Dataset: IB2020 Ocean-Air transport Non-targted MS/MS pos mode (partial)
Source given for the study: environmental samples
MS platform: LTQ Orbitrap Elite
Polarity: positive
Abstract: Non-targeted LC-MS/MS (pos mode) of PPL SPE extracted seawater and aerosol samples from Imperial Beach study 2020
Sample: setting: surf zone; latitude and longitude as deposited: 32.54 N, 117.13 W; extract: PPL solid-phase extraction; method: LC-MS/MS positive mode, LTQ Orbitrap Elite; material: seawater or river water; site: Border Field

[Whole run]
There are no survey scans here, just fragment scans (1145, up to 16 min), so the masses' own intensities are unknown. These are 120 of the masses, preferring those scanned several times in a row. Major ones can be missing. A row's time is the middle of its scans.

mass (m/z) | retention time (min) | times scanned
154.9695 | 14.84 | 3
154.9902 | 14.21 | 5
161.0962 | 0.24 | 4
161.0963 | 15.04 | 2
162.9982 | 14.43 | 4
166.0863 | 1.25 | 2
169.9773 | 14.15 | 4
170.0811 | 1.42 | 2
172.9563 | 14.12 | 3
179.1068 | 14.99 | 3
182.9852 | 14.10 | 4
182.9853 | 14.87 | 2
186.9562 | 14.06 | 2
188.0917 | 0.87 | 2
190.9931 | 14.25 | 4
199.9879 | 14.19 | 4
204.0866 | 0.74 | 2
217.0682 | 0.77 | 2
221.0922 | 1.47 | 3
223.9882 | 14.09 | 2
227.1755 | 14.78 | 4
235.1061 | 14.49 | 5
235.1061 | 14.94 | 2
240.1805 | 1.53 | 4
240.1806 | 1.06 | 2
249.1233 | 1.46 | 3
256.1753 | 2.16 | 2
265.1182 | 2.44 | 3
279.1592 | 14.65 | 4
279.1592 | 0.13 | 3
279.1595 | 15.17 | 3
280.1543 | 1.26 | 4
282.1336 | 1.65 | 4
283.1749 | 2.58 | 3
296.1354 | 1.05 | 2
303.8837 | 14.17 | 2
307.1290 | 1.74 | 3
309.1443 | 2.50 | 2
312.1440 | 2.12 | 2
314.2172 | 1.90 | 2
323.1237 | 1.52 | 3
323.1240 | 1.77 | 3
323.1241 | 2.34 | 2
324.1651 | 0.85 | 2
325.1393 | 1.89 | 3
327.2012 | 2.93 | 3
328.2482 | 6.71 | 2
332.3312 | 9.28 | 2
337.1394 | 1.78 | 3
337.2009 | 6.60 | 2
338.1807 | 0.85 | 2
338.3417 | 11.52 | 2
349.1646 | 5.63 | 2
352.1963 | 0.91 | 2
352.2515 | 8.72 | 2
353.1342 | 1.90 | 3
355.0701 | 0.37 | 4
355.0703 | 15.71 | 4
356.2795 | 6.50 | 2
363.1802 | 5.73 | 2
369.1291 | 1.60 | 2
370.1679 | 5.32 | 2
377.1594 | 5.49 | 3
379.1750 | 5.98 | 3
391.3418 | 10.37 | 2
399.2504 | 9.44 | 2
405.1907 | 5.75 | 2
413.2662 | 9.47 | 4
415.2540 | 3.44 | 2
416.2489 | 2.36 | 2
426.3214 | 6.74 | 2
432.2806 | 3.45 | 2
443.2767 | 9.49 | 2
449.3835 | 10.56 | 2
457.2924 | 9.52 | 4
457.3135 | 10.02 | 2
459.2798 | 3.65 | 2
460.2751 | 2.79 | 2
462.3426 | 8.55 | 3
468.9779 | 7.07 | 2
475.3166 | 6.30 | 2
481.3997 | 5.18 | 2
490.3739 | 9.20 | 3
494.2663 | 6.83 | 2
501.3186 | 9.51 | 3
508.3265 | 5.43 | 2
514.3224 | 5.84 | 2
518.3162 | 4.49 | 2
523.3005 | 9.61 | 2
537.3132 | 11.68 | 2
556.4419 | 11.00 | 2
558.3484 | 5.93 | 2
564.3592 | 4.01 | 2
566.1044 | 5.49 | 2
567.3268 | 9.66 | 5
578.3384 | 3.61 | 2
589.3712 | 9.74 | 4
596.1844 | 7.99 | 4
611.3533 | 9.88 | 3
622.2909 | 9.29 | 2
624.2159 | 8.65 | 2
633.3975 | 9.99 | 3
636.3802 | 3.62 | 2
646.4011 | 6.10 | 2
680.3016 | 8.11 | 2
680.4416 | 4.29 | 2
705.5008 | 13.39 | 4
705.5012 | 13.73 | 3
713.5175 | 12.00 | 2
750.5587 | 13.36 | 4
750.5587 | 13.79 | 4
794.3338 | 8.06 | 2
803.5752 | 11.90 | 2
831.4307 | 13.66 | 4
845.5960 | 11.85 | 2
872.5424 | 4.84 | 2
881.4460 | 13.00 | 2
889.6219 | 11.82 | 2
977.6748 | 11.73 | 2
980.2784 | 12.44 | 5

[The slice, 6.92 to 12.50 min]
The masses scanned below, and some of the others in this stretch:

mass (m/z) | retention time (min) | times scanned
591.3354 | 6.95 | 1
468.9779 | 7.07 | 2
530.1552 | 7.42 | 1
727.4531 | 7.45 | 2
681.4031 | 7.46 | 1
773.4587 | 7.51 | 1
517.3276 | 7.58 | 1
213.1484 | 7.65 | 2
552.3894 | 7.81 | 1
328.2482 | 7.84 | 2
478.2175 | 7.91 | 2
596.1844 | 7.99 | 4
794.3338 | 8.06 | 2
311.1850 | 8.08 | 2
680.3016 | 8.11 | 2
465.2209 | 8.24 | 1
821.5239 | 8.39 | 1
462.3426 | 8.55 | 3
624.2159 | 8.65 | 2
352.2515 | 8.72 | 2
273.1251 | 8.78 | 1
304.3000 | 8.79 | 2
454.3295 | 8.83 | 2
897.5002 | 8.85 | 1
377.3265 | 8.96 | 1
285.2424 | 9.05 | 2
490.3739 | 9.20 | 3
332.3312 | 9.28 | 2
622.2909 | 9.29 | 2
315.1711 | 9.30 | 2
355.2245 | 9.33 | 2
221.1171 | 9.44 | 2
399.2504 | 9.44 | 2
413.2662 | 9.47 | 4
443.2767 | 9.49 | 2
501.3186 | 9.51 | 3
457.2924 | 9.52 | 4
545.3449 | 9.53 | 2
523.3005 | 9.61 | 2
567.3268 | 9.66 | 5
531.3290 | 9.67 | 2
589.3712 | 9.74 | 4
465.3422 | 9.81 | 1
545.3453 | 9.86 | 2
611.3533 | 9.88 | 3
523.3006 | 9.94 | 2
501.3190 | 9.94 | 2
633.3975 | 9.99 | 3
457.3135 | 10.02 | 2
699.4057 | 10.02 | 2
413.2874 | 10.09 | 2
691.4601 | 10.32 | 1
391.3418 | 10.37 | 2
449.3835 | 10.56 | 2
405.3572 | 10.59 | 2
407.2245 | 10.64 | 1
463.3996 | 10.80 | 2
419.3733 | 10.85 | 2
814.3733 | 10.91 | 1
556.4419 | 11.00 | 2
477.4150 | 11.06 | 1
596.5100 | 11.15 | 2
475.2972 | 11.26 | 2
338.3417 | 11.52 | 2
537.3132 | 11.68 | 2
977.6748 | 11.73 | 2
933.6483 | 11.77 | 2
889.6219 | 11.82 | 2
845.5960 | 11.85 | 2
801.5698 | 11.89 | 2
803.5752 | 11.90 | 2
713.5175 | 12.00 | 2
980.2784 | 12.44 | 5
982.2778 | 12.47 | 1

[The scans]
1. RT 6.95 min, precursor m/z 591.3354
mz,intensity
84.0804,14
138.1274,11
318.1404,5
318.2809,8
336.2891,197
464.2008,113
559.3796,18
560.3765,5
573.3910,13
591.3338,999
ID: Composition C27H52NaO12+; not identified further. Another ion of the same compound would help confirm this.

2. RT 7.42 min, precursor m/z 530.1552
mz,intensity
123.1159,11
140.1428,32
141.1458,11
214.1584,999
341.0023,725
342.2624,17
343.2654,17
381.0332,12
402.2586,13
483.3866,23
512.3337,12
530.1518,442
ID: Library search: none. Formula candidates: C28H24N3O8+ 0.25.

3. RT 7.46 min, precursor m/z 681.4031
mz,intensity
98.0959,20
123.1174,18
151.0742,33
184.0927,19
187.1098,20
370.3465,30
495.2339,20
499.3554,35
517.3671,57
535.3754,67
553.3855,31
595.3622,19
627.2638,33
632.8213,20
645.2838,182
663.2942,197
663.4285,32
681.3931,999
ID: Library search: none. Formula: undetermined. By mass alone: 98.0959 C6H12N+.

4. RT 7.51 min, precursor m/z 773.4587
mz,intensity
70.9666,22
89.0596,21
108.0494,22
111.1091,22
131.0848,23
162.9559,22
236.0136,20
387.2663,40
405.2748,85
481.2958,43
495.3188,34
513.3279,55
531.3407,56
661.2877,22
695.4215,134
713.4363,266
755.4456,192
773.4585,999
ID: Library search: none. Formula: undetermined. Neutral losses: H2O to 755.4456, C2H4O2 to 713.4363. By mass alone: 131.0848 C10H11+, 89.0596 C4H9O2+.

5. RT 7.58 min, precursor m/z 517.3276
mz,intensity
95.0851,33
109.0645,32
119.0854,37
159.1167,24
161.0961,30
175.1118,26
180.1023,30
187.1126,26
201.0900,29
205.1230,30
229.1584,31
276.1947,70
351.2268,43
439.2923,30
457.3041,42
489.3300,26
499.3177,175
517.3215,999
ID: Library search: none. Formula: undetermined. Neutral losses: C2H4O2 to 457.3041. By mass alone: 159.1167 C12H15+, 119.0854 C9H11+, 109.0645 C7H9O+, 95.0851 C7H11+.

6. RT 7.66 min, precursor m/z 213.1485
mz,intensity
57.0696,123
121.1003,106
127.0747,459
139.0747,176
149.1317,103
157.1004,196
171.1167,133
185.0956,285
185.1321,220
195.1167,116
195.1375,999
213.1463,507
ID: Composition C12H21O3+; not identified further.
Annotated peaks:
  57.0696 C4H9+
  121.1003 C9H13+ (loss of C3H8O3)
  127.0747 C7H11O2+ (loss of C5H10O)
  139.0747 C8H11O2+ (loss of C4H10O)
  149.1317 C11H17+ (loss of CH2O2 + H2O)
  195.1375 C12H19O2+ (loss of H2O)
  213.1463 C12H21O3+ (precursor)

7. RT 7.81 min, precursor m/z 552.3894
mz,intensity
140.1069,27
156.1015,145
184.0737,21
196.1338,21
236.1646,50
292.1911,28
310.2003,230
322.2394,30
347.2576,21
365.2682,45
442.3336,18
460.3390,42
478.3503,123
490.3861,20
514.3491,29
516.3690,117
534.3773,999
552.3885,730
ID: Ion formula probably C31H54NO7+.
Annotated peaks:
  156.1015 C8H14NO2+
  236.1646 C14H22NO2+
  310.2003 C17H28NO4+
  365.2682 C22H37O4+
  478.3503 C28H48NO5+ (loss of C3H6O2)
  534.3773 C31H52NO6+ (loss of H2O)
  552.3885 C31H54NO7+ (precursor)

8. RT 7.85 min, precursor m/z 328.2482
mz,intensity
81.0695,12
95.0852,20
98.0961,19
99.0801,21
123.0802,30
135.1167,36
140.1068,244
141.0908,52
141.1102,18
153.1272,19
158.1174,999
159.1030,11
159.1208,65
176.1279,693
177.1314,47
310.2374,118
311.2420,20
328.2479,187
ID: [M+H]+ of C18H33NO4; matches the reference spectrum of CC(C)CC1NC(=O)CCCCCCCC(C)OC(=O)CC1O.
Annotated peaks:
  123.0802 C8H11O+
  135.1167 C10H15+
  140.1068 C8H14NO+
  158.1174 C8H16NO2+
  176.1279 C8H18NO3+
  310.2374 C18H32NO3+ (loss of H2O)
  328.2479 C18H34NO4+ (precursor)

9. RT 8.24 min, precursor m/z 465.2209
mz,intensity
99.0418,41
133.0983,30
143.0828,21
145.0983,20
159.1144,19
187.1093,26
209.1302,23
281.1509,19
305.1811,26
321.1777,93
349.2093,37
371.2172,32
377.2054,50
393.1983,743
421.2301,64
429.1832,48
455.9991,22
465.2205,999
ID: Ion formula probably C21H34N2NaO8+.
Annotated peaks:
  99.0418 C3H8NaO2+
  321.1777 C15H26N2NaO4+
  349.2093 C17H30N2NaO4+
  371.2172 C18H31N2O6+ (loss of C3H3NaO2)
  377.2054 C20H29N2O5+
  393.1983 C18H30N2NaO6+ (loss of C3H4O2)
  421.2301 C20H34N2NaO6+ (loss of CO2)
  465.2205 C21H34N2NaO8+ (precursor)

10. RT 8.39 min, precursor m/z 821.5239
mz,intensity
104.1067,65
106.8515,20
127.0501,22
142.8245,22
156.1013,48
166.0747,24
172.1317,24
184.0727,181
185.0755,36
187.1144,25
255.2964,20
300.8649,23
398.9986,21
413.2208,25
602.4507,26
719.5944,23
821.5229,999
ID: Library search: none. Formula: undetermined. By mass alone: 156.1013 C8H14NO2+, 127.0501 C5H7N2O2+, 104.1067 C5H14NO+.

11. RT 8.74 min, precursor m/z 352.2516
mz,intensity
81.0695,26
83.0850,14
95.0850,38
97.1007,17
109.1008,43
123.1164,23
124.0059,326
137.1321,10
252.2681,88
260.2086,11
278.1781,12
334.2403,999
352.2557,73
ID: Ion C17H38NO4S+, likely [M+H]+ of C17H37NO4S; structure open. Likely class: Organic sulfonic acids and derivatives.
Annotated peaks:
  109.1008 C8H13+
  124.0059 C2H6NO3S+
  252.2681 C17H34N+
  334.2403 C17H36NO3S+ (loss of H2O)

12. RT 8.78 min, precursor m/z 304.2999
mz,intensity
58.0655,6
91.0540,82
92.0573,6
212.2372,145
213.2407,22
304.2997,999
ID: Benzododecinium, CCCCCCCCCCCC[N+](C)(C)Cc1ccccc1 or a close isomer (C21H38N, [M]+). Likely class: Benzene and substituted derivatives.
Annotated peaks:
  58.0655 C3H8N+
  91.0540 C7H7+
  212.2372 C14H30N+ (loss of C7H8)
  304.2997 C21H38N+ (precursor)

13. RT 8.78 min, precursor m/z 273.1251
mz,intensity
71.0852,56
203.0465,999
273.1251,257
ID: Ion formula probably C15H22KO2+. Another ion of the same compound would help confirm this.
Annotated peaks:
  71.0852 C5H11+
  203.0465 C10H12KO2+ (loss of C5H10)
  273.1251 C15H22KO2+ (precursor)

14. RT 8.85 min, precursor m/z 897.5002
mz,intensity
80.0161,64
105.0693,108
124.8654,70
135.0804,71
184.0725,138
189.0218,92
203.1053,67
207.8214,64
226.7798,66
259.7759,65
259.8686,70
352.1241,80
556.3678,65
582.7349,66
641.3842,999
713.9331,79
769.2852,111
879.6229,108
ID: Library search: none. Formula: undetermined. By mass alone: 135.0804 C9H11O+, 105.0693 C8H9+.

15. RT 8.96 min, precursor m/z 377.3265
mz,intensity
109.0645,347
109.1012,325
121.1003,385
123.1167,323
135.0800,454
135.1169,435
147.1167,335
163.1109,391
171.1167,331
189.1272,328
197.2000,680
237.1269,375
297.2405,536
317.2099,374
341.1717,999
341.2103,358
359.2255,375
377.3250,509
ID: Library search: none. Formula: undetermined. By mass alone: 171.1167 C13H15+, 163.1109 C11H15O+, 147.1167 C11H15+, 135.1169 C10H15+, 135.0800 C9H11O+, 123.1167 C9H15+, 109.1012 C8H13+, 109.0645 C7H9O+.

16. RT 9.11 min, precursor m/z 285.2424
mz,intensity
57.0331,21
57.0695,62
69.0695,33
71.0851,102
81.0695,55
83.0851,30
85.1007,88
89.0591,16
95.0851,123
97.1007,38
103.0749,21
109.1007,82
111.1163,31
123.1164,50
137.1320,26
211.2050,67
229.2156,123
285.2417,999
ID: Composition C17H33O3+; not identified further.
Annotated peaks:
  57.0331 C3H5O+
  57.0695 C4H9+
  69.0695 C5H9+
  71.0851 C5H11+
  81.0695 C6H9+
  83.0851 C6H11+
  85.1007 C6H13+
  95.0851 C7H11+
  97.1007 C7H13+
  103.0749 C5H11O2+
  109.1007 C8H13+
  111.1163 C8H15+
  123.1164 C9H15+
  137.1320 C10H17+
  211.2050 C14H27O+ (loss of C3H6O2)
  229.2156 C14H29O2+ (loss of C3H4O)
  285.2417 C17H33O3+ (precursor)

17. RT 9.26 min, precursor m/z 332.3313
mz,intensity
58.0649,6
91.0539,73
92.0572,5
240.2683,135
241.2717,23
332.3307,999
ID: Benzyl-dimethyl-tetradecylammonium, CCCCCCCCCCCCCC[N+](C)(C)Cc1ccccc1 or a close isomer (C23H42N, [M]+). Likely class: Benzene and substituted derivatives.
Annotated peaks:
  58.0649 C3H8N+
  91.0539 C7H7+
  240.2683 C16H34N+ (loss of C7H8)
  332.3307 C23H42N+ (precursor)

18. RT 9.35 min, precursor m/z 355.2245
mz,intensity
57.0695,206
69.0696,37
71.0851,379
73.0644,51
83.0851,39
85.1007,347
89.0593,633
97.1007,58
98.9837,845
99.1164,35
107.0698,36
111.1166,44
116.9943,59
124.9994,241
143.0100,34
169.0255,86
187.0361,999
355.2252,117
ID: Ion C16H36O6P+, likely [M+H]+ of C16H35O6P; structure open. Likely class: Organic phosphoric acids and derivatives.
Annotated peaks:
  57.0695 C4H9+
  71.0851 C5H11+
  73.0644 C4H9O+
  85.1007 C6H13+
  89.0593 C4H9O2+
  97.1007 C7H13+
  98.9837 H4O4P+
  111.1166 C8H15+
  124.9994 C2H6O4P+
  169.0255 C4H10O5P+
  187.0361 C4H12O6P+
  355.2252 C16H36O6P+ (precursor)
Chance of each structure for C16H35O6P [M+H]+:
  46% 2-(2-dodecoxyethoxy)ethyl dihydrogen phosphate, CCCCCCCCCCCCOCCOCCOP(=O)(O)O
  54% something else

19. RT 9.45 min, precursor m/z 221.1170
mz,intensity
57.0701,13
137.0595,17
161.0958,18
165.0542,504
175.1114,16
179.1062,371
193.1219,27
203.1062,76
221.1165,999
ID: Composition C13H17O3+; not identified further.
Annotated peaks:
  165.0542 C9H9O3+ (loss of C4H8)
  179.1062 C11H15O2+ (loss of C2H2O)
  193.1219 C12H17O2+ (loss of CO)
  203.1062 C13H15O2+ (loss of H2O)
  221.1165 C13H17O3+ (precursor)

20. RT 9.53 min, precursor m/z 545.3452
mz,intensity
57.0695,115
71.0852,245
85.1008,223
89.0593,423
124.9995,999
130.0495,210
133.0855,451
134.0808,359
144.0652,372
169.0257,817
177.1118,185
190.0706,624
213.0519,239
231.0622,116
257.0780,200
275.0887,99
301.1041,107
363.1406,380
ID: Ion C25H54O10P+, likely [M+H]+ of C25H53O10P; structure open. Likely class: Organic phosphoric acids and derivatives.
Annotated peaks:
  57.0695 C4H9+
  71.0852 C5H11+
  85.1008 C6H13+
  89.0593 C4H9O2+
  124.9995 C2H6O4P+
  133.0855 C6H13O3+
  169.0257 C4H10O5P+
  177.1118 C8H17O4+
  213.0519 C6H14O6P+
  231.0622 C6H16O7P+
  257.0780 C8H18O7P+
  275.0887 C8H20O8P+
  301.1041 C10H22O8P+
  363.1406 C12H28O10P+
Chance of each structure for C25H53O10P [M+H]+:
  18% CCCCCCCCCCCCCOCCOCCOCCOCCOCCOCCOP(=O)(O)O
  8% CC(C)CCCCCCCCCCOCCOCCOCCOCCOCCOCCOP(=O)(O)O
  74% something else

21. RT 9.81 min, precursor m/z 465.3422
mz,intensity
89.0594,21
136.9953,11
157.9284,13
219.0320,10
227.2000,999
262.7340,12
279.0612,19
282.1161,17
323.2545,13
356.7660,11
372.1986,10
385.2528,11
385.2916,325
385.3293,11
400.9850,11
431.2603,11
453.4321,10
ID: [M+H]+ of C24H48O8; a weak lead is CCCCCCCCCCCC(=O)OCCOCCOCCOCCOCCOCCO or something close to it. This scan alone may not settle the call.
Annotated peaks:
  227.2000 C14H27O2+

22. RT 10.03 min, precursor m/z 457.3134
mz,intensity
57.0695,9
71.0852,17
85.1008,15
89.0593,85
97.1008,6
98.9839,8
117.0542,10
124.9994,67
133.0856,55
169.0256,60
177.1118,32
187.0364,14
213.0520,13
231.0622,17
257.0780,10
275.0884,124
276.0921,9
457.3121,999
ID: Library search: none. Formula: undetermined. By mass alone: 133.0856 C6H13O3+, 117.0542 C5H9O3+, 89.0593 C4H9O2+, 85.1008 C6H13+, 71.0852 C5H11+, 57.0695 C4H9+.

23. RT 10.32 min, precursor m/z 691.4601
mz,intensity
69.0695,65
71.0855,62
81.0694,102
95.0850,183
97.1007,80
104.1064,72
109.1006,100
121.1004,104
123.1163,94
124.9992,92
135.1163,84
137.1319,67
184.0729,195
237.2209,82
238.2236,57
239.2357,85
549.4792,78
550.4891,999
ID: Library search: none. Formula: undetermined. By mass alone: 137.1319 C10H17+, 135.1163 C10H15+, 123.1163 C9H15+, 121.1004 C9H13+, 109.1006 C8H13+, 104.1064 C5H14NO+, 97.1007 C7H13+, 95.0850 C7H11+, 81.0694 C6H9+, 71.0855 C5H11+, 69.0695 C5H9+.

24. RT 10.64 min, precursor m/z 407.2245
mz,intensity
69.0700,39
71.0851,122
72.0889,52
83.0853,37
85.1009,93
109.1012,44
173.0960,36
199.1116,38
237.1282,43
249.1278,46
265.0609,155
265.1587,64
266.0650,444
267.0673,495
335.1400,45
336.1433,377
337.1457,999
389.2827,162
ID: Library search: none. Formula: undetermined. By mass alone: 85.1009 C6H13+, 71.0851 C5H11+.

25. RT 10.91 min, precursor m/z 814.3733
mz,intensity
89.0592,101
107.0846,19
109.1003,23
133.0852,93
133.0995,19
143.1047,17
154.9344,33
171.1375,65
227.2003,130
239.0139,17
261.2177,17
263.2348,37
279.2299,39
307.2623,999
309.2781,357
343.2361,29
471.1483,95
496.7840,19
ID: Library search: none. Formula: undetermined. By mass alone: 171.1375 C10H19O2+, 133.0852 C6H13O3+, 89.0592 C4H9O2+.

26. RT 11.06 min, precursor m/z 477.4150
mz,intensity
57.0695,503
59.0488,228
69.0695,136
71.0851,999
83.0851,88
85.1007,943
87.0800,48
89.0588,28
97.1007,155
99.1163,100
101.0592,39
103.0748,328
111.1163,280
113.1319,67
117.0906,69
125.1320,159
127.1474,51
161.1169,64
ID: Ion formula probably C27H57O6+.
Annotated peaks:
  57.0695 C4H9+
  59.0488 C3H7O+
  69.0695 C5H9+
  71.0851 C5H11+
  83.0851 C6H11+
  85.1007 C6H13+
  87.0800 C5H11O+
  97.1007 C7H13+
  99.1163 C7H15+
  103.0748 C5H11O2+
  111.1163 C8H15+
  113.1319 C8H17+
  117.0906 C6H13O2+
  125.1320 C9H17+
  127.1474 C9H19+
  161.1169 C8H17O3+
Chance of each structure for C27H56O6 [M+H]+:
  6% CCCCCCCCCCCCCCOCC(C)OCC(C)OCC(C)OCCOCCO
  5% CCCCCCCCCCCCOCC(C)OCC(C)OCC(C)OCC(C)OCC(C)O (in silico)
  4% CCCCCCCCCCCCCOCC(C)OCC(C)OCC(C)OCC(C)OCCO (in silico)
  85% something else

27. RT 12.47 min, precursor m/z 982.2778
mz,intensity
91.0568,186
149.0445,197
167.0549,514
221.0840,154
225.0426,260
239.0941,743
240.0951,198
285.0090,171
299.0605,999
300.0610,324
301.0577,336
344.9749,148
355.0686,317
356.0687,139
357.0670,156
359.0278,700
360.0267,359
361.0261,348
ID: Reads as siloxane background ion.

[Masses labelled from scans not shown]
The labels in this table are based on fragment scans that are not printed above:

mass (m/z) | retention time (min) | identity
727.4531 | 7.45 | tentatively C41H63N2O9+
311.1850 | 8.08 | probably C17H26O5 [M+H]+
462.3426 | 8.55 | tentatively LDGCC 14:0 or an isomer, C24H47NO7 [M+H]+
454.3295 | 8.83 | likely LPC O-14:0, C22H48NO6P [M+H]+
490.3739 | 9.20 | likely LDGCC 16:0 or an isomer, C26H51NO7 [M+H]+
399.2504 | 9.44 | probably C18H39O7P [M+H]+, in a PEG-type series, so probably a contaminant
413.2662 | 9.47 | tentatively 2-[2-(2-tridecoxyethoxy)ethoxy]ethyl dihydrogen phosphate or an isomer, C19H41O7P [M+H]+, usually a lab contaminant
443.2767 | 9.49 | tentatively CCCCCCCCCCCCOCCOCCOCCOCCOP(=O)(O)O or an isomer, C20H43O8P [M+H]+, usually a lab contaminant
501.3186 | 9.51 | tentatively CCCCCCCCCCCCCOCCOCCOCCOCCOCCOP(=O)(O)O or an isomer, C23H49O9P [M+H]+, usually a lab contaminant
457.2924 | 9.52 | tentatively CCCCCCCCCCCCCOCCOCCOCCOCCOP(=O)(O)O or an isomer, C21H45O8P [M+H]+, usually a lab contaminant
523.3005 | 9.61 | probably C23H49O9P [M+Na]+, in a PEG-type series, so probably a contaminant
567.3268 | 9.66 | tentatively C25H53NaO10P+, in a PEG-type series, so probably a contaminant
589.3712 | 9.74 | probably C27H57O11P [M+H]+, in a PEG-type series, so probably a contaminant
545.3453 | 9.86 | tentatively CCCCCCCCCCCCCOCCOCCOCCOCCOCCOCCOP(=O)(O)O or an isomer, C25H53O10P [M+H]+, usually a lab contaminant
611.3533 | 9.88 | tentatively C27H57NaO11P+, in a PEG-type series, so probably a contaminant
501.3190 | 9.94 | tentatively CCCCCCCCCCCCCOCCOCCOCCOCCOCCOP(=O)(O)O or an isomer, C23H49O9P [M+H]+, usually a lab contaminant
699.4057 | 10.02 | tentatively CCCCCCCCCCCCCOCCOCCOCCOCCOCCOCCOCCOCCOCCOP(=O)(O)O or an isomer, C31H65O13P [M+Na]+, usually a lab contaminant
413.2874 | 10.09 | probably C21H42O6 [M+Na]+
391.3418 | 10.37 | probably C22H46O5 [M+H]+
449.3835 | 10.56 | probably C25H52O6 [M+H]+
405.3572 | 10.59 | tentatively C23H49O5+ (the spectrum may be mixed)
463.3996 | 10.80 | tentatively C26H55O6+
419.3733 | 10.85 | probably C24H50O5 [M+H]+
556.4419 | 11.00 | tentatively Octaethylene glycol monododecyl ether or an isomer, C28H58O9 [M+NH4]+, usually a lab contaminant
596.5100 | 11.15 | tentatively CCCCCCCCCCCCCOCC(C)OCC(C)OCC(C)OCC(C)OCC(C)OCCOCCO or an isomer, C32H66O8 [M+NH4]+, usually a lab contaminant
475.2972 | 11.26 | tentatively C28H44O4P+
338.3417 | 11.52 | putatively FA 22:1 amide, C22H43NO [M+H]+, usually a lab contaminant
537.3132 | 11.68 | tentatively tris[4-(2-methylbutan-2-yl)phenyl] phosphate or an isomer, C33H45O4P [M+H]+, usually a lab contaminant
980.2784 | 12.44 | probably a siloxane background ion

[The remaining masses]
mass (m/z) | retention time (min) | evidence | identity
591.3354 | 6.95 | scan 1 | probably C27H52NaO12+
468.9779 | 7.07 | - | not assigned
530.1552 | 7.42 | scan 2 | not assigned
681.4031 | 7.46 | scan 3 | not assigned
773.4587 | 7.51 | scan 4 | not assigned
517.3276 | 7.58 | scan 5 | not assigned
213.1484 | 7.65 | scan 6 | C12H21O3+
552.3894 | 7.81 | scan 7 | tentatively C31H54NO7+
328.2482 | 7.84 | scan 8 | putatively CC(C)CC1NC(=O)CCCCCCCC(C)OC(=O)CC1O, C18H33NO4 [M+H]+
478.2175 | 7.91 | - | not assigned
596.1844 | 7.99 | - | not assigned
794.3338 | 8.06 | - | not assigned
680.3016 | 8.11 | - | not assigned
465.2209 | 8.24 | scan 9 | tentatively C21H34N2NaO8+
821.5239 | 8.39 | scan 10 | not assigned
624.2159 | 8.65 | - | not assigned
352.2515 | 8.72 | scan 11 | probably C17H37NO4S [M+H]+
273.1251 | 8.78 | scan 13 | tentatively C15H22KO2+
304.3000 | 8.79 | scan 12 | Benzododecinium or an isomer, C21H38N [M]+, usually a lab contaminant
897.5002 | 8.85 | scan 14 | not assigned
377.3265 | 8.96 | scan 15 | not assigned
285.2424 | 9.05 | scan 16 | C17H33O3+
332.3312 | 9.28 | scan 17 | Benzyl-dimethyl-tetradecylammonium or an isomer, C23H42N [M]+, usually a lab contaminant
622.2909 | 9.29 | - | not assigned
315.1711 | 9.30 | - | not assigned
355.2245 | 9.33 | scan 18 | probably C16H35O6P [M+H]+, in a PEG-type series, so probably a contaminant
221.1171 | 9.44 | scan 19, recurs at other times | C13H17O3+ (perhaps background, or a peak's tail)
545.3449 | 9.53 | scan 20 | probably C25H53O10P [M+H]+, in a PEG-type series, so probably a contaminant
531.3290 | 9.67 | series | probably an ethoxylated polymer, in a series 44.026 Da apart in neutral mass
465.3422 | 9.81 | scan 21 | tentatively CCCCCCCCCCCC(=O)OCCOCCOCCOCCOCCOCCO or an isomer, C24H48O8 [M+H]+, usually a lab contaminant
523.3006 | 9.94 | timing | probably [M+Na]+ of the molecule that gives 501.3190 (tentatively CCCCCCCCCCCCCOCCOCCOCCOCCOCCOP(=O)(O)O or an isomer), usually a lab contaminant
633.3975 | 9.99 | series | probably an ethoxylated polymer, in a series 44.026 Da apart in neutral mass
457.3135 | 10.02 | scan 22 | not assigned
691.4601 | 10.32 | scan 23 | not assigned
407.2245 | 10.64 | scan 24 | not assigned
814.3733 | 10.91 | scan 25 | not assigned
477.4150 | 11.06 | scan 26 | tentatively C27H57O6+
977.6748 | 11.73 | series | probably an ethoxylated polymer, in a series 44.026 Da apart in neutral mass
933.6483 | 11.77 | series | probably an ethoxylated polymer, in a series 44.026 Da apart in neutral mass
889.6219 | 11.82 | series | probably an ethoxylated polymer, in a series 44.026 Da apart in neutral mass
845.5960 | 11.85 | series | probably an ethoxylated polymer, in a series 44.026 Da apart in neutral mass
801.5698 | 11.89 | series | probably an ethoxylated polymer, in a series 44.026 Da apart in neutral mass
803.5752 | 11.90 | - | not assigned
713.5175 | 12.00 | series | probably an ethoxylated polymer, in a series 44.026 Da apart in neutral mass
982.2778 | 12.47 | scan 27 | probably a siloxane background ion

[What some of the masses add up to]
- At 9.94 min, 2 masses probably come from one molecule, tentatively CCCCCCCCCCCCCOCCOCCOCCOCCOCCOP(=O)(O)O or an isomer (C23H49O9P), usually a lab contaminant: 501.3190 [M+H]+ and 523.3006 [M+Na]+.